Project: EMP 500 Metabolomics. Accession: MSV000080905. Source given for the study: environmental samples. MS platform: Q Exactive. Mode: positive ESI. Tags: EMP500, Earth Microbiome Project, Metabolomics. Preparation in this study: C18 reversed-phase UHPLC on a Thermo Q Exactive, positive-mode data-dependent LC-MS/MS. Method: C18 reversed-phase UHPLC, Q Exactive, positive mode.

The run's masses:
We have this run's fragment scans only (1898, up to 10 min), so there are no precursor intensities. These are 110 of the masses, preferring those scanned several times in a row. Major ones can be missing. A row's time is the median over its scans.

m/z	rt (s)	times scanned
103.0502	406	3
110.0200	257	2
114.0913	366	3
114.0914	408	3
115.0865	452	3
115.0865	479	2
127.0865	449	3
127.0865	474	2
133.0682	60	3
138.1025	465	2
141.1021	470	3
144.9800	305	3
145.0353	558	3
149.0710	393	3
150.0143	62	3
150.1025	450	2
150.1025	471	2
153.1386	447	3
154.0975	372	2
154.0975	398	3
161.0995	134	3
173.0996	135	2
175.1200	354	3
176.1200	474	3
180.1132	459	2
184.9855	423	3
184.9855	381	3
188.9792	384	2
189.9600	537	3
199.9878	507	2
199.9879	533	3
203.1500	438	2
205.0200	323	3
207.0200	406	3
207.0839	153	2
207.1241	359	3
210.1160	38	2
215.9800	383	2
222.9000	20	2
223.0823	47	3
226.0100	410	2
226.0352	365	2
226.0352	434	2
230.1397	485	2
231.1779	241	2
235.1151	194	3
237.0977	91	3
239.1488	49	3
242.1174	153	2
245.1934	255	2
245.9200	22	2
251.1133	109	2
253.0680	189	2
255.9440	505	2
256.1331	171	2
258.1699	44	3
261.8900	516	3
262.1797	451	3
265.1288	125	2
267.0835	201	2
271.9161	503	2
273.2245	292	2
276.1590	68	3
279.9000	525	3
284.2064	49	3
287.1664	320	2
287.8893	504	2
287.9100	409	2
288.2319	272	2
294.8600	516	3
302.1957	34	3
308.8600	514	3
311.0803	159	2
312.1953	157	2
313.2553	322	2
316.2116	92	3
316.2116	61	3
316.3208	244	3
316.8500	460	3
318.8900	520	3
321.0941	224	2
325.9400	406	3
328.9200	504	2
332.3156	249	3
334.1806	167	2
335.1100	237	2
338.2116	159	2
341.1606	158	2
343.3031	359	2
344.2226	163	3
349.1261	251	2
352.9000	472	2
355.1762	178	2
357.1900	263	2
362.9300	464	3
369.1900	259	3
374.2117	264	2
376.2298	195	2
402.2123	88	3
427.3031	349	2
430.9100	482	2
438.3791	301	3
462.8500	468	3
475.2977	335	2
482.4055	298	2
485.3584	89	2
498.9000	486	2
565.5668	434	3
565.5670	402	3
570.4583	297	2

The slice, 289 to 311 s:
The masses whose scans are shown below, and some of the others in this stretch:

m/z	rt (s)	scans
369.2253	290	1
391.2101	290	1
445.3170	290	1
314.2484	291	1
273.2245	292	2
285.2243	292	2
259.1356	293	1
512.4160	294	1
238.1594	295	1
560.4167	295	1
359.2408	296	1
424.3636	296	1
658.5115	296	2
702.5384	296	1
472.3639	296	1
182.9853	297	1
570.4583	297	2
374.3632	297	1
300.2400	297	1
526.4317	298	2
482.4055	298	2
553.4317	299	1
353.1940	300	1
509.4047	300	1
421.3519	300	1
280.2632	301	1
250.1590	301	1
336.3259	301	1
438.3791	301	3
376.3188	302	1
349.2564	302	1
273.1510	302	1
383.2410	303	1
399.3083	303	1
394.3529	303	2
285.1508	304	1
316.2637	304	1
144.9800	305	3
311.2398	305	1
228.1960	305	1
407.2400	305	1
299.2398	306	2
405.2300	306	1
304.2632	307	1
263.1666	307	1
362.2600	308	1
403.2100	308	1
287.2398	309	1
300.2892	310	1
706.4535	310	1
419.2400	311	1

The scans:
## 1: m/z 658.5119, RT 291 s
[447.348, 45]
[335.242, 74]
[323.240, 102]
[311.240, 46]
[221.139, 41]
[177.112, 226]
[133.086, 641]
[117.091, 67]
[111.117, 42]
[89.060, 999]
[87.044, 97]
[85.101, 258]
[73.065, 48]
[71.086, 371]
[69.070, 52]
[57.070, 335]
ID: [M+NH4]+ of C33H68O11; a weak lead is C13-Alcohol-10-ethoxylate, CCCCCCCCCCCCCOCCOCCOCCOCCOCCOCCOCCOCCOCCOCCO or something close to it. Class: Organooxygen compounds.
Candidates for C33H68O11 [M+NH4]+, with the chance of each: C13-Alcohol-10-ethoxylate, CCCCCCCCCCCCCOCCOCCOCCOCCOCCOCCOCCOCCOCCOCCO, p=38%; CC(C)CCCCCCCCCCOCCOCCOCCOCCOCCOCCOCCOCCOCCOCCO, p=4%; none of these, p=58%
Peaks: 221.139: C10H21O5+; 177.112: C8H17O4+; 133.086: C6H13O3+; 117.091: C6H13O2+; 111.117: C8H15+; 89.060: C4H9O2+; 87.044: C4H7O2+; 85.101: C6H13+; 73.065: C4H9O+; 71.086: C5H11+; 69.070: C5H9+; 57.070: C4H9+

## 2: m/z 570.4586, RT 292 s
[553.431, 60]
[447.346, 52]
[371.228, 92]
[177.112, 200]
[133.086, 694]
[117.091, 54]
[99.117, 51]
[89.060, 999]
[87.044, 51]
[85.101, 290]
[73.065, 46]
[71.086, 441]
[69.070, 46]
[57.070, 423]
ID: [M+NH4]+ of C29H60O9; a weak lead is CCCCCCCCCCCCCOCCOCCOCCOCCOCCOCCOCCOCCO or something close to it.
Candidates for C29H60O9 [M+NH4]+, with the chance of each: CCCCCCCCCCCCCOCCOCCOCCOCCOCCOCCOCCOCCO, p=41%; CC(C)CCCCCCCCCCOCCOCCOCCOCCOCCOCCOCCOCCO, p=10%; none of these, p=49%
Peaks: 553.431: C29H61O9+ loss of NH3; 371.228: C16H35O9+; 177.112: C8H17O4+; 133.086: C6H13O3+; 117.091: C6H13O2+; 99.117: C7H15+; 89.060: C4H9O2+; 87.044: C4H7O2+; 85.101: C6H13+; 73.065: C4H9O+; 71.086: C5H11+; 69.070: C5H9+; 57.070: C4H9+

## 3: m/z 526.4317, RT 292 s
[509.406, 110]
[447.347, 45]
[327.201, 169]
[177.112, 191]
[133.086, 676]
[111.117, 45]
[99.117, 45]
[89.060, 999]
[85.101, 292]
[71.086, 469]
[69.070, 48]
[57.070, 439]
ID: [M+NH4]+ of C27H56O8; a weak lead is CCCCCCCCCCCCCOCCOCCOCCOCCOCCOCCOCCO or something close to it. Class: Organooxygen compounds.
Peaks: 509.406: C27H57O8+ loss of NH3; 327.201: C14H31O8+; 111.117: C8H15+; 99.117: C7H15+; 85.101: C6H13+; 71.086: C5H11+; 69.070: C5H9+; 57.070: C4H9+

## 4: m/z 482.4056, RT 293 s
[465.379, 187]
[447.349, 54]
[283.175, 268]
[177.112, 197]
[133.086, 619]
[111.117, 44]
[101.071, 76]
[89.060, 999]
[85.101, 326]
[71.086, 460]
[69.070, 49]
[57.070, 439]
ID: Ion C25H56NO7+, likely [M+NH4]+ of C25H52O7; structure open. Class: Organooxygen compounds.
Peaks: 465.379: C25H53O7+ loss of NH3; 283.175: C12H27O7+; 111.117: C8H15+; 85.101: C6H13+; 71.086: C5H11+; 69.070: C5H9+; 57.070: C4H9+

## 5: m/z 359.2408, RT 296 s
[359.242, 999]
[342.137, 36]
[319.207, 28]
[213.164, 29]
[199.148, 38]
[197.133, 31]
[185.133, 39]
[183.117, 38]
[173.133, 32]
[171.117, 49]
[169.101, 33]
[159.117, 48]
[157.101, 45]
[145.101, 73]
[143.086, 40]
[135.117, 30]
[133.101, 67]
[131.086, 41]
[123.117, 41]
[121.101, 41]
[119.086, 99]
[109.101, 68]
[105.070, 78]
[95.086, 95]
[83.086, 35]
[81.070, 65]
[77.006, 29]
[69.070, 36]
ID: Small ions: 173.133 C13H17+, 171.117 C13H15+, 169.101 C13H13+, 159.117 C12H15+, 157.101 C12H13+, 145.101 C11H13+, 143.086 C11H11+, 135.117 C10H15+, 133.101 C10H13+, 131.086 C10H11+, 123.117 C9H15+, 121.101 C9H13+, 119.086 C9H11+, 109.101 C8H13+, 105.070 C8H9+, 95.086 C7H11+, 83.086 C6H11+, 81.070 C6H9+, 69.070 C5H9+. Ranked ion formulas (unconfirmed): C23H35OS+ 0.11; C17H36NaO6+ 0.11. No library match.

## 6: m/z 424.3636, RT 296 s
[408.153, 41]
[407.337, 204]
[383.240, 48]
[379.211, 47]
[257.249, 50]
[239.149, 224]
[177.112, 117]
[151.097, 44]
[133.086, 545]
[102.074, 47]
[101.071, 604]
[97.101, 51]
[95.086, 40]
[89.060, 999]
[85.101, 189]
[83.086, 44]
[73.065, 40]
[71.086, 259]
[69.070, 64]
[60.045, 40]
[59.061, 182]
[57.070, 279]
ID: Likely Laureth-5, CCCCCCCCCCCCOCCOCCOCCOCCOCCO or a close isomer (C22H46O6, [M+NH4]+). Class: Organooxygen compounds.
Peaks: 407.337: C22H47O6+ loss of NH3; 239.149: C10H23O6+; 151.097: C6H15O4+; 97.101: C7H13+; 95.086: C7H11+; 85.101: C6H13+; 83.086: C6H11+; 73.065: C4H9O+; 71.086: C5H11+; 69.070: C5H9+; 57.070: C4H9+

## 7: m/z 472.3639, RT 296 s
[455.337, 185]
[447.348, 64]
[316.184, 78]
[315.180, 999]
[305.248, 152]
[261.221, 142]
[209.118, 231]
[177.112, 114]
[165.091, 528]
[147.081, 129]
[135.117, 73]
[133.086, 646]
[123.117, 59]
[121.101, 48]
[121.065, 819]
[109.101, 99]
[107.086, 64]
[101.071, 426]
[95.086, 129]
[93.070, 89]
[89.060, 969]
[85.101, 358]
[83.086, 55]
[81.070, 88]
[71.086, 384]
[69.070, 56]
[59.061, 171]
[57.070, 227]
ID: Ion C26H50NO6+, likely [M+NH4]+ of C26H46O6; structure open. Class: Benzene and substituted derivatives.
Candidates for C26H46O6 [M+NH4]+, with the chance of each: CCCCCCCC(C)(C)c1ccc(OCCOCCOCCOCCOCCO)cc1 (in silico), p=7%; CCCCCCCCCCc1ccc(OCCOCCOCCOCCOCCO)cc1 (in silico), p=6%; none of these, p=87%
Peaks: 455.337: C26H47O6+ loss of NH3; 315.180: C16H27O6+; 209.118: C12H17O3+; 165.091: C10H13O2+; 147.081: C10H11O+; 135.117: C10H15+; 123.117: C9H15+; 121.101: C9H13+; 121.065: C8H9O+; 109.101: C8H13+; 107.086: C8H11+; 95.086: C7H11+; 93.070: C7H9+; 85.101: C6H13+; 83.086: C6H11+; 81.070: C6H9+; 71.086: C5H11+; 69.070: C5H9+; 57.070: C4H9+

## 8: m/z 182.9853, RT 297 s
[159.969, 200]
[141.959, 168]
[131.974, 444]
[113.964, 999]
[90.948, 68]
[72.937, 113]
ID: Reads as inorganic or metal-containing ion.

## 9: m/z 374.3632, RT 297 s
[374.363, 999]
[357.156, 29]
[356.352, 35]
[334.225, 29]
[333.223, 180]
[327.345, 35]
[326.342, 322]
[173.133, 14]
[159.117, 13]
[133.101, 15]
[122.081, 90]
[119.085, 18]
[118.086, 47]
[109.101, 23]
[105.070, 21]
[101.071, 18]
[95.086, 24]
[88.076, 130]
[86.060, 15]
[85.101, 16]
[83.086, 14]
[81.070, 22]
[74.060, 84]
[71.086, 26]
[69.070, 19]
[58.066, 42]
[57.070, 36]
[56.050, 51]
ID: [M+H]+ of C22H47NO3; a weak lead is N,N-bis(2-hydroxyethyl)octadecan-1-amine oxide, CCCCCCCCCCCCCCCCCC[N+]([O-])(CCO)CCO or something close to it. Class: Organonitrogen compounds.
Peaks: 374.363: precursor; 356.352: C22H46NO2+ loss of H2O; 326.342: C21H44NO+ loss of CH4O2; 133.101: C10H13+; 122.081: C4H12NO3+; 119.085: C9H11+; 118.086: C5H12NO2+; 109.101: C8H13+; 105.070: C8H9+; 95.086: C7H11+; 88.076: C4H10NO+; 86.060: C4H8NO+; 85.101: C6H13+; 83.086: C6H11+; 81.070: C6H9+; 74.060: C3H8NO+; 71.086: C5H11+; 69.070: C5H9+; 58.066: C3H8N+; 57.070: C4H9+; 56.050: C3H6N+

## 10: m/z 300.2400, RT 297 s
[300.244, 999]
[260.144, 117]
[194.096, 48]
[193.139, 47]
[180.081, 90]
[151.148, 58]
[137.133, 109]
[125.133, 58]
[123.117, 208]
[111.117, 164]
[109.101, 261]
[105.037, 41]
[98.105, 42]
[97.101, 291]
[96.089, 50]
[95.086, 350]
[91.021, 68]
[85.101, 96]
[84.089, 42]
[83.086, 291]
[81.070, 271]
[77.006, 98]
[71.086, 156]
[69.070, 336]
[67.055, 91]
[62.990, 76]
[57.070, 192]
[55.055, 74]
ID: Small ions: 151.148 C11H19+, 137.133 C10H17+, 125.133 C9H17+, 123.117 C9H15+, 111.117 C8H15+, 109.101 C8H13+, 97.101 C7H13+, 95.086 C7H11+, 85.101 C6H13+, 83.086 C6H11+, 81.070 C6H9+, 71.086 C5H11+, 69.070 C5H9+, 67.055 C5H7+, 57.070 C4H9+, 55.055 C4H7+. Formula: undetermined. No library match.

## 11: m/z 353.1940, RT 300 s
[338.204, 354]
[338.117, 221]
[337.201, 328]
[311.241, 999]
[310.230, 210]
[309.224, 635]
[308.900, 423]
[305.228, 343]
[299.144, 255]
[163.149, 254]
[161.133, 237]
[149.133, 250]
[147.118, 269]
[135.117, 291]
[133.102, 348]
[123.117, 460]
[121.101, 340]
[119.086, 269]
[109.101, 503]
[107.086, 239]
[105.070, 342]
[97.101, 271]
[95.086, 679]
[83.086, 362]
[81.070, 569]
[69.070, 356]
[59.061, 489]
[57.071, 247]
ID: Tentative composition C17H30NaO6+. Another ion of the same compound would help confirm this.
Peaks: 163.149: C12H19+; 161.133: C12H17+; 149.133: C11H17+; 147.118: C11H15+; 135.117: C10H15+; 133.102: C10H13+; 123.117: C9H15+; 121.101: C9H13+; 119.086: C9H11+; 109.101: C8H13+; 107.086: C8H11+; 105.070: C8H9+; 97.101: C7H13+; 95.086: C7H11+; 83.086: C6H11+; 81.070: C6H9+; 69.070: C5H9+; 57.071: C4H9+

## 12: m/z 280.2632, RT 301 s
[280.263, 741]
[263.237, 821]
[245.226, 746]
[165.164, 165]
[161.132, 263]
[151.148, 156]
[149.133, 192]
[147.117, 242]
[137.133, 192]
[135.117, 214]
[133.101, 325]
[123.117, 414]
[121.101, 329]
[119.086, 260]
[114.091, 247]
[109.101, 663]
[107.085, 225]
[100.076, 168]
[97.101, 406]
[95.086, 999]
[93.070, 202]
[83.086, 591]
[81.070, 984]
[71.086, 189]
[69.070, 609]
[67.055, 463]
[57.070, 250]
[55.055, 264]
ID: A weak lead: FA 18:2 amide, C18H33NO, [M+H]+.
Peaks: 280.263: precursor; 263.237: C18H31O+ loss of NH3; 245.226: C18H29+ loss of H2O + NH3; 165.164: C12H21+; 151.148: C11H19+; 149.133: C11H17+; 147.117: C11H15+; 137.133: C10H17+; 135.117: C10H15+; 133.101: C10H13+; 123.117: C9H15+; 121.101: C9H13+; 119.086: C9H11+; 114.091: C6H12NO+; 109.101: C8H13+; 107.085: C8H11+; 100.076: C5H10NO+; 97.101: C7H13+; 95.086: C7H11+; 93.070: C7H9+; 83.086: C6H11+; 81.070: C6H9+; 71.086: C5H11+; 69.070: C5H9+; 67.055: C5H7+; 57.070: C4H9+; 55.055: C4H7+

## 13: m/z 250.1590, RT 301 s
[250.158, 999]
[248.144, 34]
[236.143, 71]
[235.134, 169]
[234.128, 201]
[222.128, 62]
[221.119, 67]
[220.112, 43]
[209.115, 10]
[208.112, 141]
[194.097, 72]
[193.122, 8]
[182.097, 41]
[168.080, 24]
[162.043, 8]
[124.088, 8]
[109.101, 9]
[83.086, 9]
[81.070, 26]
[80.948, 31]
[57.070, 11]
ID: Ion C18H20N+, likely [M+H]+ of C18H19N; structure open.
Peaks: 250.158: precursor; 236.143: C17H18N+ loss of CH2; 234.128: C17H16N+ loss of CH4; 222.128: C16H16N+ loss of C2H4; 221.119: C16H15N+•; 220.112: C16H14N+ loss of C2H6; 208.112: C15H14N+ loss of C3H6; 194.097: C14H12N+ loss of C4H8; 182.097: C13H12N+ loss of C5H8; 168.080: C12H10N+ loss of C6H10; 109.101: C8H13+; 83.086: C6H11+; 81.070: C6H9+; 57.070: C4H9+

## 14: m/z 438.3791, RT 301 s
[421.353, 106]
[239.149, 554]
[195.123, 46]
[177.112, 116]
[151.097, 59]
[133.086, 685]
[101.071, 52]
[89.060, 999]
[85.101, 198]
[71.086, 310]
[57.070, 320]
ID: Ion C23H52NO6+, likely [M+NH4]+ of C23H48O6; structure open. Class: Organooxygen compounds.
Peaks: 421.353: C23H49O6+ loss of NH3; 239.149: C10H23O6+; 195.123: C8H19O5+; 151.097: C6H15O4+; 85.101: C6H13+; 71.086: C5H11+; 57.070: C4H9+

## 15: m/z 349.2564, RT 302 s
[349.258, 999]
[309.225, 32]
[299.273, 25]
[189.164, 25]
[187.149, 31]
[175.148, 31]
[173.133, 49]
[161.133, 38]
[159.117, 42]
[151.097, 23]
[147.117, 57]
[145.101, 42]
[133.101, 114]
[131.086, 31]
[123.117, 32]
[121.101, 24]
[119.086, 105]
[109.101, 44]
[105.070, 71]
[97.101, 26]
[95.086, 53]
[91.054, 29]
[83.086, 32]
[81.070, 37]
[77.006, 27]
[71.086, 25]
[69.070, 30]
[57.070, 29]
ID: Precursor ion composition C22H37OS+; no structure assigned.
Peaks: 349.258: precursor; 309.225: C19H33OS+ loss of C3H4; 299.273: C22H35+ loss of H2OS; 189.164: C14H21+; 187.149: C14H19+; 175.148: C13H19+; 173.133: C13H17+; 161.133: C12H17+; 159.117: C12H15+; 147.117: C11H15+; 145.101: C11H13+; 133.101: C10H13+; 131.086: C10H11+; 123.117: C9H15+; 121.101: C9H13+; 119.086: C9H11+; 109.101: C8H13+; 105.070: C8H9+; 97.101: C7H13+; 95.086: C7H11+; 91.054: C7H7+; 83.086: C6H11+; 81.070: C6H9+; 77.006: C2H5OS+; 71.086: C5H11+; 69.070: C5H9+; 57.070: C4H9+

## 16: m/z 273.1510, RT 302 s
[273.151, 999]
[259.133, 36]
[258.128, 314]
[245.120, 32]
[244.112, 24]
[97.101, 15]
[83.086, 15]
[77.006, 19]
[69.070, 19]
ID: Tentative composition C15H18FN4+. A better scan would help confirm this.
Peaks: 273.151: precursor; 258.128: C14H15FN4+•; 245.120: C13H14FN4+ loss of C2H4; 97.101: C7H13+; 83.086: C6H11+; 69.070: C5H9+

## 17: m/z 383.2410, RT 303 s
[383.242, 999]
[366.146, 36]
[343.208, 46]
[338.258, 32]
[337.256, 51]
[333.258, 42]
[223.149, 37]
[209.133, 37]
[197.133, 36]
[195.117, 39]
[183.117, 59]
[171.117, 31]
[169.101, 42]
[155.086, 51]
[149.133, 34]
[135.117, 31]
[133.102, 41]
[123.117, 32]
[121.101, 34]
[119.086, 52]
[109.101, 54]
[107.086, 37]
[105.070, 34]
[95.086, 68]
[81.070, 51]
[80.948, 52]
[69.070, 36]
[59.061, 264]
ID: Tentative composition C19H36NaO6+. Another ion of the same compound would help confirm this.
Peaks: 383.242: precursor; 343.208: C16H32NaO6+ loss of C3H4; 209.133: C16H17+; 197.133: C15H17+; 195.117: C15H15+; 183.117: C14H15+; 171.117: C13H15+; 169.101: C13H13+; 155.086: C12H11+; 149.133: C11H17+; 135.117: C10H15+; 133.102: C10H13+; 123.117: C9H15+; 121.101: C9H13+; 119.086: C9H11+; 109.101: C8H13+; 107.086: C8H11+; 105.070: C8H9+; 95.086: C7H11+; 81.070: C6H9+; 69.070: C5H9+

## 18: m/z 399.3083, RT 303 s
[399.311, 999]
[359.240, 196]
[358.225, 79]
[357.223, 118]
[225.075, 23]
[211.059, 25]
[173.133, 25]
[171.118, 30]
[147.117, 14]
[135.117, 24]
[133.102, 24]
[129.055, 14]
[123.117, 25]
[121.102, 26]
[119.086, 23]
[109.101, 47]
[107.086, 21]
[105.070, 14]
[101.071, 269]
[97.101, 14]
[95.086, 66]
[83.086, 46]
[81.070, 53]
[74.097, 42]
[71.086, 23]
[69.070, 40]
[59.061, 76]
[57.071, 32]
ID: Small ions: 173.133 C13H17+, 171.118 C13H15+, 147.117 C11H15+, 135.117 C10H15+, 133.102 C10H13+, 129.055 C6H9O3+, 123.117 C9H15+, 121.102 C9H13+, 119.086 C9H11+, 109.101 C8H13+, 107.086 C8H11+, 105.070 C8H9+, 101.071 C4H9N2O+, 97.101 C7H13+, 95.086 C7H11+, 83.086 C6H11+, 81.070 C6H9+, 74.097 C4H12N+, 71.086 C5H11+, 69.070 C5H9+, 59.061 C2H7N2+, 57.071 C4H9+. Formula: undetermined. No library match.

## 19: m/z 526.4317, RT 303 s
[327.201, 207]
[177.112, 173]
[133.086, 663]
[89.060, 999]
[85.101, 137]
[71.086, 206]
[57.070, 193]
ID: [M+NH4]+ of C27H56O8; a weak lead is CCCCCCCCCCCCCOCCOCCOCCOCCOCCOCCOCCO or something close to it. Class: Organooxygen compounds.
Peaks: 327.201: C14H31O8+; 85.101: C6H13+; 71.086: C5H11+; 57.070: C4H9+

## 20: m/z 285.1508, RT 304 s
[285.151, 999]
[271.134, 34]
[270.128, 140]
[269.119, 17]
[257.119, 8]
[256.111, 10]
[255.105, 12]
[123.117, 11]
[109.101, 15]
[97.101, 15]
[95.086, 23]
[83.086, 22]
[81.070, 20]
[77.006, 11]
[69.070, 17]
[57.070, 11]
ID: Small ions: 123.117 C9H15+, 109.101 C8H13+, 97.101 C7H13+, 95.086 C7H11+, 83.086 C6H11+, 81.070 C6H9+, 69.070 C5H9+, 57.070 C4H9+. Formula: undetermined. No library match.

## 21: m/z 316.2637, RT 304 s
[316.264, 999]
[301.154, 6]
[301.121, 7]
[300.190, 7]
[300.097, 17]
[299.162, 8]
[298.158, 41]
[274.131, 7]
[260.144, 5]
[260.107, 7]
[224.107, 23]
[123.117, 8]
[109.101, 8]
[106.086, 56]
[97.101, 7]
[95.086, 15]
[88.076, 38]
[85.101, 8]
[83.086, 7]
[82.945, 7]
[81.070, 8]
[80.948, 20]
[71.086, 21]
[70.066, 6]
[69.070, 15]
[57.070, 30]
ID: Tentative composition C21H34NO+. Another ion of the same compound would help confirm this.

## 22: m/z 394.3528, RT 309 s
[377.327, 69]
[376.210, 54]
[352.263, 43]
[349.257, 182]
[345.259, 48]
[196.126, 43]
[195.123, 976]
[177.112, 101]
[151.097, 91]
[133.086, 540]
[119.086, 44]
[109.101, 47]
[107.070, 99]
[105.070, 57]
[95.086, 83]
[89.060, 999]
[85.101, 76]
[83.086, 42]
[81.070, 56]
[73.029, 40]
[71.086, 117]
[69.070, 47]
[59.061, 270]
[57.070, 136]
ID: Ion C21H48NO5+, likely [M+NH4]+ of C21H44O5; structure open. Class: Organooxygen compounds.
Candidates for C21H44O5 [M+NH4]+, with the chance of each: 2-[2-[2-(2-tridecoxyethoxy)ethoxy]ethoxy]ethanol, CCCCCCCCCCCCCOCCOCCOCCOCCO, p=13%; 2-[2-[2-(2-tridecan-7-yloxyethoxy)ethoxy]ethoxy]ethanol, CCCCCCC(CCCCCC)OCCOCCOCCOCCO, p=6%; CCCCCCCCCCCC(C)OCCOCCOCCOCCO (in silico), p=4%; none of these, p=77%
Peaks: 377.327: C21H45O5+ loss of NH3; 195.123: C8H19O5+; 151.097: C6H15O4+; 119.086: C9H11+; 109.101: C8H13+; 107.070: C4H11O3+; 105.070: C8H9+; 95.086: C7H11+; 85.101: C6H13+; 83.086: C6H11+; 81.070: C6H9+; 73.029: C3H5O2+; 71.086: C5H11+; 69.070: C5H9+; 57.070: C4H9+

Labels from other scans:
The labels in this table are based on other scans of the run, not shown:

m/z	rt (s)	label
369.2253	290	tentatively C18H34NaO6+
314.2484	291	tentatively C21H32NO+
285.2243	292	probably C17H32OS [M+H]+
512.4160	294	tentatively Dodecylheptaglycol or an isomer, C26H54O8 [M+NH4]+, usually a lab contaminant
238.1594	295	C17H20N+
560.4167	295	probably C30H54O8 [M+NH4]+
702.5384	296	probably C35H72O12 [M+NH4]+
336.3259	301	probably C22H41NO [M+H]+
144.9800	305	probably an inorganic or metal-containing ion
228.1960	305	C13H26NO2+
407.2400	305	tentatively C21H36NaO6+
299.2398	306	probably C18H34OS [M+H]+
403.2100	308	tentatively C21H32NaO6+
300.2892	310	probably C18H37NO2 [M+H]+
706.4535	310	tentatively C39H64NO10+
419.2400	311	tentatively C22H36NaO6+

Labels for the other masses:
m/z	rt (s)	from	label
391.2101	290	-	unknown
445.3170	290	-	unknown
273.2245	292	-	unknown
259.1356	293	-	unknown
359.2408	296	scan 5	unknown
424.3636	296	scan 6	likely Laureth-5 or an isomer, C22H46O6 [M+NH4]+, usually a lab contaminant
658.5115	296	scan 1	tentatively C13-Alcohol-10-ethoxylate or an isomer, C33H68O11 [M+NH4]+, usually a lab contaminant
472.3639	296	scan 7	probably C26H46O6 [M+NH4]+
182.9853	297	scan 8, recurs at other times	probably an inorganic or metal-containing ion (perhaps background, or a peak's tail)
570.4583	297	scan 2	tentatively CCCCCCCCCCCCCOCCOCCOCCOCCOCCOCCOCCOCCO or an isomer, C29H60O9 [M+NH4]+, usually a lab contaminant
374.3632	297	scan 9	tentatively N,N-bis(2-hydroxyethyl)octadecan-1-amine oxide or an isomer, C22H47NO3 [M+H]+, usually a lab contaminant
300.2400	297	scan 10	unknown
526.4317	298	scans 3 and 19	tentatively CCCCCCCCCCCCCOCCOCCOCCOCCOCCOCCOCCO or an isomer, C27H56O8 [M+NH4]+, usually a lab contaminant
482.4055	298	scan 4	probably C25H52O7 [M+NH4]+, in a PEG-type series, so probably a contaminant
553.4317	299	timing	probably [M+H]+ of the molecule that gives 570.4583 (tentatively CCCCCCCCCCCCCOCCOCCOCCOCCOCCOCCOCCOCCO or an isomer), usually a lab contaminant
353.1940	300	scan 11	tentatively C17H30NaO6+
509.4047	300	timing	probably [M+H]+ of the molecule that gives 526.4317 (tentatively CCCCCCCCCCCCCOCCOCCOCCOCCOCCOCCOCCO or an isomer), usually a lab contaminant
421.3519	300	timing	probably [M+H]+ of the molecule that gives 438.3791 (C23H48O6), in a PEG-type series, so probably a contaminant
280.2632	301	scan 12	tentatively FA 18:2 amide, C18H33NO [M+H]+
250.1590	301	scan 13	probably C18H19N [M+H]+
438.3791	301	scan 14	probably C23H48O6 [M+NH4]+, in a PEG-type series, so probably a contaminant
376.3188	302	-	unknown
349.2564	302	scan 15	C22H37OS+
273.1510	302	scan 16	tentatively C15H18FN4+
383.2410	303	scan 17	tentatively C19H36NaO6+
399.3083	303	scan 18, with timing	probably [M+Na]+ of the molecule that gives 394.3529 (C21H44O5), in a PEG-type series, so probably a contaminant
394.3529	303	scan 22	probably C21H44O5 [M+NH4]+, in a PEG-type series, so probably a contaminant
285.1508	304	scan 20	unknown
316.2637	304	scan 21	tentatively C21H34NO+
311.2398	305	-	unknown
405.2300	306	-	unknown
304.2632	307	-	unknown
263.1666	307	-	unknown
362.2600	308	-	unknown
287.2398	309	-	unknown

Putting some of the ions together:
- At 297 s, 2 masses probably come from one molecule, tentatively CCCCCCCCCCCCCOCCOCCOCCOCCOCCOCCOCCOCCO or an isomer (C29H60O9), usually a lab contaminant: 570.4583 [M+NH4]+ and 553.4317 [M+H]+.
- At 298 s, 2 masses probably come from one molecule, tentatively CCCCCCCCCCCCCOCCOCCOCCOCCOCCOCCOCCO or an isomer (C27H56O8), usually a lab contaminant: 526.4317 [M+NH4]+ and 509.4047 [M+H]+.
- At 301 s, 2 masses probably come from one molecule, C23H48O6, in a PEG-type series, so probably a contaminant: 438.3791 [M+NH4]+ and 421.3519 [M+H]+.
- At 303 s, 2 masses probably come from one molecule, C21H44O5, in a PEG-type series, so probably a contaminant: 394.3529 [M+NH4]+ and 399.3083 [M+Na]+.